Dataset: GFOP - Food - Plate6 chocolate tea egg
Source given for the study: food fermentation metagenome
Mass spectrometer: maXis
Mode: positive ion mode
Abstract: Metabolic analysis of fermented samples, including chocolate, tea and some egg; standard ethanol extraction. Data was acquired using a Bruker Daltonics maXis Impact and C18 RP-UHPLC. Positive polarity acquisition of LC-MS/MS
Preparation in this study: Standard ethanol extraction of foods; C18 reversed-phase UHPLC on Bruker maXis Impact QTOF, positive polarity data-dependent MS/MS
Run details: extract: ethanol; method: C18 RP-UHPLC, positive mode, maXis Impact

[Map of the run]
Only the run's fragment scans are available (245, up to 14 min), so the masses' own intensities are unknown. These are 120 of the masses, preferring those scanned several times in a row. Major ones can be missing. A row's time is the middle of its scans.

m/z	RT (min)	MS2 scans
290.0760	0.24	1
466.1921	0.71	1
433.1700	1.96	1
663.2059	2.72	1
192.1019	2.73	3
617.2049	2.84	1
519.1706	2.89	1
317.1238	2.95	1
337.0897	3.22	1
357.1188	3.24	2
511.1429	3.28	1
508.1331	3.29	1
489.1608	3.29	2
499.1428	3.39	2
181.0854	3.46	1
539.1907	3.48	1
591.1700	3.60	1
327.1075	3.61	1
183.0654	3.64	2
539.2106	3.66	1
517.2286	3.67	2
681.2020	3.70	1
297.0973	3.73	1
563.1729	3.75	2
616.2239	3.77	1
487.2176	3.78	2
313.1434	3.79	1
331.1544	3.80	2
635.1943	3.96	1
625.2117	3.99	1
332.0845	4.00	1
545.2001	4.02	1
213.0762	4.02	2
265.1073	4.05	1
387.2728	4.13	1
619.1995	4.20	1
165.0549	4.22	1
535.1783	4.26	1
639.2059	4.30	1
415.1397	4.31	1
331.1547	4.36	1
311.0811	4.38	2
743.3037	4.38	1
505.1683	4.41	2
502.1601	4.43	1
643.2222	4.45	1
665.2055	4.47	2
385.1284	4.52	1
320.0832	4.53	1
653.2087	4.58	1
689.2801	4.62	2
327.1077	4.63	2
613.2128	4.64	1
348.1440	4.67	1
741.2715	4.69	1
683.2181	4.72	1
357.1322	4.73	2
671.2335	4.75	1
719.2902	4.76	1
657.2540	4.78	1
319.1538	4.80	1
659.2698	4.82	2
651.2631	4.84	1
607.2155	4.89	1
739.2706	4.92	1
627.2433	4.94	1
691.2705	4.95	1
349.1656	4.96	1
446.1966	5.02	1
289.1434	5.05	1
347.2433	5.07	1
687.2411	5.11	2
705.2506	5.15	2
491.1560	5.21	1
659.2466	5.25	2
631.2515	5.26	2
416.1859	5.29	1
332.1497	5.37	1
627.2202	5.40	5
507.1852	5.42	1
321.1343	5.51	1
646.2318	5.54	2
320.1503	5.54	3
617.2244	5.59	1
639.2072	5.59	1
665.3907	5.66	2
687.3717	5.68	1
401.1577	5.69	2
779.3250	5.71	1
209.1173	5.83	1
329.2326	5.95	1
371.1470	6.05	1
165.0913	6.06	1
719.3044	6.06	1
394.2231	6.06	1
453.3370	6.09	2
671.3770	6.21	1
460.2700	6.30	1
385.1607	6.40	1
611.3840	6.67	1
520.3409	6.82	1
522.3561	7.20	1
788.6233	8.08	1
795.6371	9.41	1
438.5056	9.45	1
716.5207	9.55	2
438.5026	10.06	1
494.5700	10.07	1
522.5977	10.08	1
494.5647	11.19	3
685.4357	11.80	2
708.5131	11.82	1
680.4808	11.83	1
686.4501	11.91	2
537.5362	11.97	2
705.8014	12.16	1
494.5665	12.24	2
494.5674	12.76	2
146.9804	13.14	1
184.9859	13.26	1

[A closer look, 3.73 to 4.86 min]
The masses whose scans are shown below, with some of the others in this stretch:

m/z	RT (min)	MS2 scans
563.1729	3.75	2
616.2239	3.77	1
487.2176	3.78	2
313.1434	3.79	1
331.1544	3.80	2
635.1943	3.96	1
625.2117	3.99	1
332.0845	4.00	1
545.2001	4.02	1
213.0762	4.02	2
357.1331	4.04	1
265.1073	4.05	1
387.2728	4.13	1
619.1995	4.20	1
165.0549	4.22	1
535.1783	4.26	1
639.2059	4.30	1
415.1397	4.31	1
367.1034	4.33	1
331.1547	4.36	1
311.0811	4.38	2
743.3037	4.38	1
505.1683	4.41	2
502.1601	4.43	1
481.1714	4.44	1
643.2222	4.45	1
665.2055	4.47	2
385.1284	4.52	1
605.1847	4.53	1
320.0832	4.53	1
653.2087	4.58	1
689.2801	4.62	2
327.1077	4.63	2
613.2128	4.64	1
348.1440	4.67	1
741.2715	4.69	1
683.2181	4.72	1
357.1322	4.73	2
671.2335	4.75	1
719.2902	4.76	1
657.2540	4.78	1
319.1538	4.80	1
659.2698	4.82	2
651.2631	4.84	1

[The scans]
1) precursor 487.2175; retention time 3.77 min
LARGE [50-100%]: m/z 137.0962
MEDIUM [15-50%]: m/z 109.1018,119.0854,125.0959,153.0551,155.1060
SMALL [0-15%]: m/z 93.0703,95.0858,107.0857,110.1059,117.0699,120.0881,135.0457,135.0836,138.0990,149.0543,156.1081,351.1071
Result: The ion is C23H35O11+.
Peak assignments:
  95.0858: C7H11+
  107.0857: C8H11+
  109.1018: C8H13+
  119.0854: C9H11+
  125.0959: C8H13O+
  137.0962: C9H13O+
  153.0551: C8H9O3+
  155.1060: C9H15O2+

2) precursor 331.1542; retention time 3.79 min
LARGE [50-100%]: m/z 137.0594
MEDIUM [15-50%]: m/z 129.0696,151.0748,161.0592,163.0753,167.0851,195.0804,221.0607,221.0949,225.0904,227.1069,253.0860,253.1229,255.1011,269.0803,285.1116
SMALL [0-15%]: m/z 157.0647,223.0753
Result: C19H23O5+; most likely C19H22O5 as [M+H]+. No structure assigned.
Peak assignments:
  129.0696: C10H9+
  137.0594: C8H9O2+
  151.0748: C9H11O2+
  157.0647: C11H9O+
  161.0592: C10H9O2+
  163.0753: C10H11O2+
  167.0851: C13H11+
  195.0804: C14H11O+
  225.0904: C15H13O2+
  227.1069: C15H15O2+
  253.0860: C16H13O3+
  253.1229: C17H17O2+ loss of C2H6O3
  255.1011: C16H15O3+ loss of C3H8O2
  269.0803: C16H13O4+
  285.1116: C17H17O4+ loss of C2H6O

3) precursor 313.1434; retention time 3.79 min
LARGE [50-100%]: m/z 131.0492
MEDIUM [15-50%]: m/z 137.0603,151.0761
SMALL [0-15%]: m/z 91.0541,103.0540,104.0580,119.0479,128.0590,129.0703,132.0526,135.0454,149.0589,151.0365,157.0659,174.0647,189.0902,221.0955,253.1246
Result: The ion is C19H21O4+.
Peak assignments:
  91.0541: C7H7+
  103.0540: C8H7+
  129.0703: C10H9+
  131.0492: C9H7O+
  137.0603: C8H9O2+
  149.0589: C9H9O2+
  151.0761: C9H11O2+
  157.0659: C11H9O+
  189.0902: C12H13O2+
  221.0955: C16H13O+ loss of C3H8O3
Candidates for C19H20O4 [M+H]+, with the chance of each:
  COc1cc(C=CCC=Cc2ccc(O)c(OC)c2)ccc1O 0.18
  none of these 0.82

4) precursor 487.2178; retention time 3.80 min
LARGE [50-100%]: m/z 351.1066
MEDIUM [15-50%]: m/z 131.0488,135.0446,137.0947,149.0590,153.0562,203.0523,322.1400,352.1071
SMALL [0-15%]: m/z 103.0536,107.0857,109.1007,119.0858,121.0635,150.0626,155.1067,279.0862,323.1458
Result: Small ions: 155.1067 C9H15O2+, 119.0858 C9H11+, 109.1007 C8H13+, 107.0857 C8H11+.

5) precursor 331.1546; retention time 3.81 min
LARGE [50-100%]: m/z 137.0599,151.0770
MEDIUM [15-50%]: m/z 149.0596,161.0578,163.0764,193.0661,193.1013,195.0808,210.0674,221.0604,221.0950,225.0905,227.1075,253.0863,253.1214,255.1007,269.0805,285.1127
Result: C19H23O5+; most likely C19H22O5 as [M+H]+. No structure assigned.
Peak assignments:
  137.0599: C8H9O2+
  149.0596: C9H9O2+
  163.0764: C10H11O2+
  193.1013: C15H13+
  195.0808: C14H11O+
  210.0674: C14H10O2+•
  225.0905: C15H13O2+
  227.1075: C15H15O2+
  253.0863: C16H13O3+
  269.0805: C16H13O4+
  285.1127: C17H17O4+ loss of C2H6O

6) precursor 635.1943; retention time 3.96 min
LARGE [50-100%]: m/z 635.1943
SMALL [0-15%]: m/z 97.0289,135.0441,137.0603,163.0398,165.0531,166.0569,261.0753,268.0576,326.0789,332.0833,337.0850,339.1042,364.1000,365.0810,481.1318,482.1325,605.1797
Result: C28H36NaO15+; most likely C28H36O15 as [M+Na]+. No structure assigned.
Peak assignments:
  97.0289: C5H5O2+
  135.0441: C8H7O2+
  137.0603: C8H9O2+
  163.0398: C9H7O3+
  165.0531: C7H10NaO3+
  261.0753: C14H13O5+
  326.0789: C18H14O6+•
  339.1042: C14H20NaO8+
  481.1318: C20H26NaO12+
  635.1943: C28H36NaO15+ (precursor)

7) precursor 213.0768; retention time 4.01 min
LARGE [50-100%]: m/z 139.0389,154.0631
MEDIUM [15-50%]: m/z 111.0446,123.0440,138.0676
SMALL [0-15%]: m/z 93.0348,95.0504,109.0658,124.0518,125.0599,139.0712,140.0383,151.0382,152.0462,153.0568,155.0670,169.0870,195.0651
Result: 3,4,5-Trimethoxybenzoic acid, C10H12O5, [M+H]+, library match (level 2). SMILES COc1cc(C(=O)O)cc(OC)c1OC No standard was run, so an isomer is possible.
Peak assignments:
  109.0658: C7H9O+
  111.0446: C6H7O2+
  123.0440: C7H7O2+ loss of C3H6O3
  125.0599: C7H9O2+ loss of C3H4O3
  138.0676: C8H10O2+•
  139.0389: C7H7O3+ loss of C3H6O2
  151.0382: C8H7O3+ loss of C2H6O2
  154.0631: C8H10O3+•
  169.0870: C9H13O3+ loss of CO2
  195.0651: C10H11O4+ loss of H2O

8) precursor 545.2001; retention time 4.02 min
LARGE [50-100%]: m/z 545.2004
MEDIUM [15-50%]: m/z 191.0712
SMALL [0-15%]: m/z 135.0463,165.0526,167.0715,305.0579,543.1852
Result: Ion formula probably C26H34NaO11+.
Peak assignments:
  165.0526: C7H10NaO3+
  191.0712: C11H11O3+
  545.2004: C26H34NaO11+ (precursor)
Candidates for C26H34O11 [M+Na]+, with the chance of each:
  CC=C(C)C(=O)OC(c1cc(OC)c2c(c1)OCO2)C(C)OC(=O)C(C)(O)C(C)OC(=O)C1(C)OC1C 0.27
  CC=C(C)C(=O)OC(C)C(C)(O)C(=O)OC(c1cc(OC)c2c(c1)OCO2)C(C)OC(=O)C1(C)OC1C 0.16
  COc1cc(C(OC(=O)C(C)(O)C(C)OC(=O)C=C(C)C)C(C)OC(=O)C2(C)OC2C)cc2c1OCO2 0.04
  none of these 0.53

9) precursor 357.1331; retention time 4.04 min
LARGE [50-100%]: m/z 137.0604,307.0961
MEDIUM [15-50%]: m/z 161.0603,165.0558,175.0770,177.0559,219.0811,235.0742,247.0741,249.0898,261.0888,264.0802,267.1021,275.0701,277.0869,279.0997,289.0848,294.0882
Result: Tentatively Balanophonin, COc1cc(C2Oc3c(OC)cc(C=CC=O)cc3C2CO)ccc1O or a related isomer (C20H20O6, [M+H]+).

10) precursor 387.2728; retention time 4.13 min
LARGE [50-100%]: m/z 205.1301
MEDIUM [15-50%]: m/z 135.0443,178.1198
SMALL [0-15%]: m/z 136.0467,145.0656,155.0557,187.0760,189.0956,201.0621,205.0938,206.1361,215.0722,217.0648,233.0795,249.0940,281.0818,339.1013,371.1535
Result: The ion is C20H36N4NaO2+. A better scan would help confirm this.

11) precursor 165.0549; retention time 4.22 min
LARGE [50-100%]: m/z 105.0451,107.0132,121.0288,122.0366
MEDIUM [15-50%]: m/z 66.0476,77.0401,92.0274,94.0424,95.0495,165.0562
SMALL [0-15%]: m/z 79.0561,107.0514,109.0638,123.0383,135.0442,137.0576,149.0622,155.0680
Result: The ion is C9H9O3+.
Peak assignments:
  94.0424: C6H6O+•
  95.0495: C6H7O+ loss of C3H2O2
  121.0288: C7H5O2+ loss of C2H4O
  122.0366: C7H6O2+•
  135.0442: C8H7O2+ loss of CH2O
  165.0562: C9H9O3+ (precursor)

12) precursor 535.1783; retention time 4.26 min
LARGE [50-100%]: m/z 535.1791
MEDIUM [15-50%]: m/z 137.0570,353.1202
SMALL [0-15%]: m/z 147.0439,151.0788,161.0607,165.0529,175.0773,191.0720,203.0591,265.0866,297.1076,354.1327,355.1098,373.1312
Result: C24H32NaO12+; most likely C24H32O12 as [M+Na]+. No structure assigned.
Peak assignments:
  137.0570: C6H10NaO2+
  147.0439: C9H7O2+
  161.0607: C10H9O2+
  165.0529: C7H10NaO3+
  265.0866: C17H13O3+
  353.1202: C15H22NaO8+
  535.1791: C24H32NaO12+ (precursor)

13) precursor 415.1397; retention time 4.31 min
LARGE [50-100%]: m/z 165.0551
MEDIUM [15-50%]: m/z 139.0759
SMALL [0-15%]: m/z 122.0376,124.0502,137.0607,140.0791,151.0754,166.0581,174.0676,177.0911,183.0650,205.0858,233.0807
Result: The ion is C22H23O8+.
Peak assignments:
  139.0759: C8H11O2+
  151.0754: C9H11O2+
  165.0551: C9H9O3+
  177.0911: C11H13O2+
  183.0650: C9H11O4+
  205.0858: C12H13O3+
  233.0807: C13H13O4+

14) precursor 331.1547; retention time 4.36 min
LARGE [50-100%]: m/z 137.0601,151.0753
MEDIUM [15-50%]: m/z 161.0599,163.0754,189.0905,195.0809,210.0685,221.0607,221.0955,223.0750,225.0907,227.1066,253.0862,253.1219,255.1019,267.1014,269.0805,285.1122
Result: The ion is C19H23O5+.
Peak assignments:
  137.0601: C8H9O2+
  151.0753: C9H11O2+
  161.0599: C10H9O2+
  163.0754: C10H11O2+
  189.0905: C12H13O2+
  195.0809: C14H11O+
  210.0685: C14H10O2+•
  221.0955: C16H13O+
  225.0907: C15H13O2+
  227.1066: C15H15O2+
  253.0862: C16H13O3+
  253.1219: C17H17O2+ loss of C2H6O3
  255.1019: C16H15O3+ loss of C3H8O2
  267.1014: C17H15O3+
  269.0805: C16H13O4+
  285.1122: C17H17O4+ loss of C2H6O

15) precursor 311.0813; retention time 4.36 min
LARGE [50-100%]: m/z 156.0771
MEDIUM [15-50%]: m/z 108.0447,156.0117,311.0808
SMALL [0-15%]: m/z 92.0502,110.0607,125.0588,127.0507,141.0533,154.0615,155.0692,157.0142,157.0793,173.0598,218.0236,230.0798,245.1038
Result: Likely Sulfadimethoxine, COc1cc(NS(=O)(=O)c2ccc(N)cc2)nc(OC)n1 (C12H14N4O4S, [M+H]+).
Peak assignments:
  92.0502: C6H6N+
  108.0447: C6H6NO+
  154.0615: C6H8N3O2+
  156.0117: C6H6NO2S+
  156.0771: C6H10N3O2+
  218.0236: C6H8N3O4S+ loss of C6H7N
  245.1038: C12H13N4O2+ loss of H2O2S
  311.0808: C12H15N4O4S+ (precursor)
Candidates for C12H14N4O4S [M+H]+, with the chance of each:
  Sulfadimethoxine, COc1cc(NS(=O)(=O)c2ccc(N)cc2)nc(OC)n1 0.79
  sulphamoprine, COc1cc(OC)nc(NS(=O)(=O)c2ccc(N)cc2)n1 0.09
  Sulfadoxine, COc1ncnc(NS(=O)(=O)c2ccc(N)cc2)c1OC 0.05
  none of these 0.07

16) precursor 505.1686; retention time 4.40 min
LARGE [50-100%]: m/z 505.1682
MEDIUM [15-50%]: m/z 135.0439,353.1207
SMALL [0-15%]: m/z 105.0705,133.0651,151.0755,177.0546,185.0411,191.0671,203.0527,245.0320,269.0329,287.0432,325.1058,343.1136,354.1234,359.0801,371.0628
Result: Tentatively 6-o-(4-methoxybenzoyl)ajugol, COc1ccc(C(=O)OC2CC(C)(O)C3C(OC4OC(CO)C(O)C(O)C4O)OC=CC23)cc1 or a related isomer (C23H30O11, [M+Na]+).
Peak assignments:
  105.0705: C8H9+
  133.0651: C9H9O+
  135.0439: C8H7O2+
  151.0755: C9H11O2+
  177.0546: C10H9O3+
  191.0671: C9H12NaO3+
  203.0527: C6H12NaO6+
  325.1058: C17H18NaO5+
  353.1207: C15H22NaO8+
  505.1682: C23H30NaO11+ (precursor)
Candidates for C23H30O11 [M+Na]+, with the chance of each:
  6-o-(4-methoxybenzoyl)ajugol, COc1ccc(C(=O)OC2CC(C)(O)C3C(OC4OC(CO)C(O)C(O)C4O)OC=CC23)cc1 0.35
  none of these 0.65

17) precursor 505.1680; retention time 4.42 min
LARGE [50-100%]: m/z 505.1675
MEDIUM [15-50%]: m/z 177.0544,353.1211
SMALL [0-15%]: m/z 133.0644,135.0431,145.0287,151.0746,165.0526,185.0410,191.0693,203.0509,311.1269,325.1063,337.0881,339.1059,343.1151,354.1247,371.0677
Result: Tentatively 6-o-(4-methoxybenzoyl)ajugol, COc1ccc(C(=O)OC2CC(C)(O)C3C(OC4OC(CO)C(O)C(O)C4O)OC=CC23)cc1 or a related isomer (C23H30O11, [M+Na]+). Likely class: Prenol lipids.
Peak assignments:
  133.0644: C9H9O+
  145.0287: C9H5O2+
  151.0746: C9H11O2+
  165.0526: C7H10NaO3+
  177.0544: C10H9O3+
  339.1059: C14H20NaO8+
  343.1151: C17H20NaO6+
  353.1211: C15H22NaO8+
  505.1675: C23H30NaO11+ (precursor)
Candidates for C23H30O11 [M+Na]+, with the chance of each:
  6-o-(4-methoxybenzoyl)ajugol, COc1ccc(C(=O)OC2CC(C)(O)C3C(OC4OC(CO)C(O)C(O)C4O)OC=CC23)cc1 0.35
  none of these 0.65

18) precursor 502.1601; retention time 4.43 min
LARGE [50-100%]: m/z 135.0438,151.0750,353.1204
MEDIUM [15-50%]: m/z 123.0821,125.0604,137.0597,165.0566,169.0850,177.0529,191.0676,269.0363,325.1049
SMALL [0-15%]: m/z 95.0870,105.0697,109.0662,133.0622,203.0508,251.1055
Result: Small ions: 125.0604 C7H9O2+, 105.0697 C8H9+.

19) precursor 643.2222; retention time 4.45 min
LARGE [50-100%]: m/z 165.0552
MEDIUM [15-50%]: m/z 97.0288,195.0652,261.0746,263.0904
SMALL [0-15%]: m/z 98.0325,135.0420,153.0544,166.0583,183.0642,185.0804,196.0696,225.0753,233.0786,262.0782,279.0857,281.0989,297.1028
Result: Tentatively COc1ccc(C(=O)OCC2(O)COC(OCC3OC(Oc4cc(OC)c(OC)c(OC)c4)C(O)C(O)C3O)C2O)cc1OC or a related isomer (C29H38O16, [M+H]+).
Peak assignments:
  97.0288: C5H5O2+
  165.0552: C9H9O3+
  185.0804: C9H13O4+
  195.0652: C10H11O4+
  225.0753: C11H13O5+
  279.0857: C14H15O6+
Candidates for C29H38O16 [M+H]+, with the chance of each:
  COc1ccc(C(=O)OCC2(O)COC(OCC3OC(Oc4cc(OC)c(OC)c(OC)c4)C(O)C(O)C3O)C2O)cc1OC 0.28
  none of these 0.72

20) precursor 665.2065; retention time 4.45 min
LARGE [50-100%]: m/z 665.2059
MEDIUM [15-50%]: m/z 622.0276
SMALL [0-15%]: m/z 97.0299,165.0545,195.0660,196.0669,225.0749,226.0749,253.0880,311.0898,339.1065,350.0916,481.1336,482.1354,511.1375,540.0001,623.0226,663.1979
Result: Comes out with scan 19, and together they fit one molecule, C29H38O16, as [M+H]+ there and [M+Na]+ here. That would make the ion C29H38NaO16+.

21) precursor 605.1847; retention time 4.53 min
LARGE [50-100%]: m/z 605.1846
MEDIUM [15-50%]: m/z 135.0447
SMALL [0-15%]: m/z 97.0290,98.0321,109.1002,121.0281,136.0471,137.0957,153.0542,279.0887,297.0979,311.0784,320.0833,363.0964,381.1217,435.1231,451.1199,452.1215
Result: C27H34NaO14+; most likely C27H34O14 as [M+Na]+. No structure assigned.
Peak assignments:
  97.0290: C5H5O2+
  121.0281: C7H5O2+
  135.0447: C8H7O2+
  137.0957: C9H13O+
  153.0542: C8H9O3+
  297.0979: C14H17O7+
  451.1199: C19H24NaO11+
  605.1846: C27H34NaO14+ (precursor)

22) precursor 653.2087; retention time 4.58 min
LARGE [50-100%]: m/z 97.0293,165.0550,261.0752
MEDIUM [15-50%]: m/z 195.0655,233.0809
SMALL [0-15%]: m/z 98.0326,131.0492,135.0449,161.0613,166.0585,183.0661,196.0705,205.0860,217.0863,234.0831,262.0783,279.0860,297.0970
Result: Tentatively COc1ccc(C(=O)OCC2(O)COC(OCC3OC(Oc4cc(O)c5c(c4)CC(C)OC5=O)C(O)C(O)C3O)C2O)cc1OC or a related isomer (C30H36O16, [M+H]+). Likely class: Tannins.
Peak assignments:
  97.0293: C5H5O2+
  131.0492: C9H7O+
  135.0449: C8H7O2+
  165.0550: C9H9O3+
  195.0655: C10H11O4+
  205.0860: C12H13O3+
  233.0809: C13H13O4+
  261.0752: C14H13O5+
  279.0860: C14H15O6+
  297.0970: C14H17O7+
Candidates for C30H36O16 [M+H]+, with the chance of each:
  COc1ccc(C(=O)OCC2(O)COC(OCC3OC(Oc4cc(O)c5c(c4)CC(C)OC5=O)C(O)C(O)C3O)C2O)cc1OC 0.40
  none of these 0.60

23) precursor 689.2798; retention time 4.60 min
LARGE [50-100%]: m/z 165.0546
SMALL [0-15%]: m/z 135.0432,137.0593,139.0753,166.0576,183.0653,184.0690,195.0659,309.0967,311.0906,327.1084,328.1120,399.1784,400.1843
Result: C35H45O14+; most likely C35H44O14 as [M+H]+. No structure assigned.
Peak assignments:
  137.0593: C8H9O2+
  165.0546: C9H9O3+
  183.0653: C9H11O4+
  309.0967: C15H17O7+
  327.1084: C15H19O8+
Candidates for C35H44O14 [M+H]+, with the chance of each:
  COc1cc(CC(CO)C(CO)Cc2ccc(OC3OC(COC(=O)c4ccc(OC)c(OC)c4)C(O)C(O)C3O)c(OC)c2)ccc1O 0.18
  none of these 0.82

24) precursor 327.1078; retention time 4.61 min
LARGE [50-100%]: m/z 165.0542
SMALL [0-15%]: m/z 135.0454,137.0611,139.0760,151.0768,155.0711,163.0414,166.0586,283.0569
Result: Losses from the precursor: C6H10O5 to 165.0542. Small ions: 139.0760 C8H11O2+.

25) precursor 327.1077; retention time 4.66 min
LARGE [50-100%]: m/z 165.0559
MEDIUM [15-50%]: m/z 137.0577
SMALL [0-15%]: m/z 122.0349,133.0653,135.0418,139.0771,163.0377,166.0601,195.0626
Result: Losses from the precursor: C6H10O5 to 165.0559. Small ions: 122.0349 C5H4N3O+.

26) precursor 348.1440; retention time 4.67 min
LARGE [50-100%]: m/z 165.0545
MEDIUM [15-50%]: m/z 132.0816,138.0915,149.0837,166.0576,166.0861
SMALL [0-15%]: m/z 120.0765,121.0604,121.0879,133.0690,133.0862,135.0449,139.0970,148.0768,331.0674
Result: Ion formula probably C18H22NO6+.
Peak assignments:
  132.0816: C9H10N+
  135.0449: C8H7O2+
  138.0915: C8H12NO+
  148.0768: C9H10NO+
  149.0837: C9H11NO+•
  165.0545: C9H9O3+
  166.0861: C9H12NO2+

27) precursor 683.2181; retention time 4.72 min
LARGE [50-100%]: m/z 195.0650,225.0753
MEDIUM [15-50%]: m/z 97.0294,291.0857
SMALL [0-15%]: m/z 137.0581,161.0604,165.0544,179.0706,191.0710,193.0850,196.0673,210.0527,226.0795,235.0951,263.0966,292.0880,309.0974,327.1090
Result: Tentatively COc1cc(C(=O)OCC2(O)COC(OCC3OC(Oc4cc(O)c5c(c4)CC(C)OC5=O)C(O)C(O)C3O)C2O)cc(OC)c1OC or a related isomer (C31H38O17, [M+H]+).
Peak assignments:
  97.0294: C5H5O2+
  161.0604: C10H9O2+
  165.0544: C9H9O3+
  191.0710: C11H11O3+
  195.0650: C10H11O4+
  225.0753: C11H13O5+
  291.0857: C15H15O6+
  327.1090: C15H19O8+
Candidates for C31H38O17 [M+H]+, with the chance of each:
  COc1cc(C(=O)OCC2(O)COC(OCC3OC(Oc4cc(O)c5c(c4)CC(C)OC5=O)C(O)C(O)C3O)C2O)cc(OC)c1OC 0.29
  none of these 0.71

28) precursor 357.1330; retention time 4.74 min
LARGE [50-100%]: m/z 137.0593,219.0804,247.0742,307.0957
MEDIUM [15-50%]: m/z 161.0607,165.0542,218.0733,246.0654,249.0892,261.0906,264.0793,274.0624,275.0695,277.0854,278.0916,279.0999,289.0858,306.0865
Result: C20H21O6+; most likely C20H20O6 as [M+H]+. No structure assigned.
Peak assignments:
  137.0593: C8H9O2+
  161.0607: C10H9O2+
  165.0542: C9H9O3+
  218.0733: C16H10O+•
  219.0804: C16H11O+
  261.0906: C18H13O2+
  264.0793: C17H12O3+•
  274.0624: C18H10O3+•
  275.0695: C18H11O3+
  277.0854: C18H13O3+
  289.0858: C19H13O3+
  307.0957: C19H15O4+
Candidates for C20H20O6 [M+H]+, with the chance of each:
  Balanophonin, COc1cc(C2Oc3c(OC)cc(C=CC=O)cc3C2CO)ccc1O 0.35
  Melianoninol, COc1ccc2c(c1)C(CO)C(c1cc(O)c(C=CC=O)cc1OC)O2 0.06
  none of these 0.59

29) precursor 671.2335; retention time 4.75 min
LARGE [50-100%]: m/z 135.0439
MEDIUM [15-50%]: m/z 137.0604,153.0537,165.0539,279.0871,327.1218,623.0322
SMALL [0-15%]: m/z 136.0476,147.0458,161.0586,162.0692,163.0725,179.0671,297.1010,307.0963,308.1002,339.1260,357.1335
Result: Small ions: 137.0604 C8H9O2+.

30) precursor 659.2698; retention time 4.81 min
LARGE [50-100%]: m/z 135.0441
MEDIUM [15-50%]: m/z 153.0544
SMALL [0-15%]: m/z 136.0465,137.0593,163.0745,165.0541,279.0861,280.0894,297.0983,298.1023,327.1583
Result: Tentatively COc1ccc(C(=O)OCC2OC(Oc3ccc(CC(CO)C(CO)Cc4ccc(O)c(OC)c4)cc3OC)C(O)C(O)C2O)cc1 or a related isomer (C34H42O13, [M+H]+). Likely class: Lignan glycosides.
Peak assignments:
  135.0441: C8H7O2+
  137.0593: C8H9O2+
  153.0544: C8H9O3+
  165.0541: C9H9O3+
  279.0861: C14H15O6+
  297.0983: C14H17O7+
Candidates for C34H42O13 [M+H]+, with the chance of each:
  COc1ccc(C(=O)OCC2OC(Oc3ccc(CC(CO)C(CO)Cc4ccc(O)c(OC)c4)cc3OC)C(O)C(O)C2O)cc1 0.39
  COc1ccc(C(=O)OCC2OC(OCC(Cc3ccc(O)c(OC)c3)C(CO)Cc3ccc(O)c(OC)c3)C(O)C(O)C2O)cc1 (in silico) 0.03
  none of these 0.58

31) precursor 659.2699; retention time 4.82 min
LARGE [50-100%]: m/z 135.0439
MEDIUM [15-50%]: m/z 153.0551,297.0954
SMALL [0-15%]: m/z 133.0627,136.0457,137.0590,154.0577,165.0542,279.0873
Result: Tentatively COc1ccc(C(=O)OCC2OC(Oc3ccc(CC(CO)C(CO)Cc4ccc(O)c(OC)c4)cc3OC)C(O)C(O)C2O)cc1 or a related isomer (C34H42O13, [M+H]+).
Peak assignments:
  135.0439: C8H7O2+
  137.0590: C8H9O2+
  153.0551: C8H9O3+
  165.0542: C9H9O3+
  279.0873: C14H15O6+
Candidates for C34H42O13 [M+H]+, with the chance of each:
  COc1ccc(C(=O)OCC2OC(Oc3ccc(CC(CO)C(CO)Cc4ccc(O)c(OC)c4)cc3OC)C(O)C(O)C2O)cc1 0.39
  COc1ccc(C(=O)OCC2OC(OCC(Cc3ccc(O)c(OC)c3)C(CO)Cc3ccc(O)c(OC)c3)C(O)C(O)C2O)cc1 (in silico) 0.03
  none of these 0.58

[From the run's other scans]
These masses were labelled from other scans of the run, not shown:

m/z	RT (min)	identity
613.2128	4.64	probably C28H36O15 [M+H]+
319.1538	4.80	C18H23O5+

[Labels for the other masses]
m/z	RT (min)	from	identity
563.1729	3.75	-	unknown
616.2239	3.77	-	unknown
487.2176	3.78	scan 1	C23H35O11+
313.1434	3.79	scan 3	C19H21O4+
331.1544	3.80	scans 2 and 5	probably C19H22O5 [M+H]+
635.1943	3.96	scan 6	probably C28H36O15 [M+Na]+
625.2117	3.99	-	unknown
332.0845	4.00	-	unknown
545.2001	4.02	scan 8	tentatively C26H34NaO11+
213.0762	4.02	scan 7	putatively 3,4,5-Trimethoxybenzoic acid, C10H12O5 [M+H]+
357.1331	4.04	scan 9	tentatively Balanophonin or an isomer, C20H20O6 [M+H]+
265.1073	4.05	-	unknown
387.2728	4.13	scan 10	probably C20H36N4NaO2+
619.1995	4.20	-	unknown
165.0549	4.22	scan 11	C9H9O3+
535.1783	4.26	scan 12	probably C24H32O12 [M+Na]+
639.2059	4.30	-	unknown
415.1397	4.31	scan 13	C22H23O8+
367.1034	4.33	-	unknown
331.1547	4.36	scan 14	C19H23O5+
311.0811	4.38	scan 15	likely Sulfadimethoxine, C12H14N4O4S [M+H]+, often an added standard
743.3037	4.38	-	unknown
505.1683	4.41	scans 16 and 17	tentatively 6-o-(4-methoxybenzoyl)ajugol or an isomer, C23H30O11 [M+Na]+
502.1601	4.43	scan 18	unknown
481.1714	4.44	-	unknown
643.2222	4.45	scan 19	tentatively COc1ccc(C(=O)OCC2(O)COC(OCC3OC(Oc4cc(OC)c(OC)c(OC)c4)C(O)C(O)C3O)C2O)cc1OC or an isomer, C29H38O16 [M+H]+
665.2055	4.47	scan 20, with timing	probably [M+Na]+ of the molecule that gives 643.2222 (C29H38O16)
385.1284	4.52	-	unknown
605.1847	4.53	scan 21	probably C27H34O14 [M+Na]+
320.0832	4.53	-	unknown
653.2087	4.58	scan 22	tentatively COc1ccc(C(=O)OCC2(O)COC(OCC3OC(Oc4cc(O)c5c(c4)CC(C)OC5=O)C(O)C(O)C3O)C2O)cc1OC or an isomer, C30H36O16 [M+H]+
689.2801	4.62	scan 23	probably C35H44O14 [M+H]+
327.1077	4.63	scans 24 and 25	unknown
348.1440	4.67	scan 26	tentatively C18H22NO6+
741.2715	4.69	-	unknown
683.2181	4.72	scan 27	tentatively COc1cc(C(=O)OCC2(O)COC(OCC3OC(Oc4cc(O)c5c(c4)CC(C)OC5=O)C(O)C(O)C3O)C2O)cc(OC)c1OC or an isomer, C31H38O17 [M+H]+
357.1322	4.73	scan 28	probably C20H20O6 [M+H]+
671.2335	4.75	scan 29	unknown
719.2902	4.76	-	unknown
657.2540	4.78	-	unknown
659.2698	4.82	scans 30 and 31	tentatively COc1ccc(C(=O)OCC2OC(Oc3ccc(CC(CO)C(CO)Cc4ccc(O)c(OC)c4)cc3OC)C(O)C(O)C2O)cc1 or an isomer, C34H42O13 [M+H]+
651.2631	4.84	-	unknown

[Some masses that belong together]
- At 4.45 min, 2 masses probably come from one molecule, tentatively COc1ccc(C(=O)OCC2(O)COC(OCC3OC(Oc4cc(OC)c(OC)c(OC)c4)C(O)C(O)C3O)C2O)cc1OC or an isomer (C29H38O16): 643.2222 [M+H]+ and 665.2055 [M+Na]+.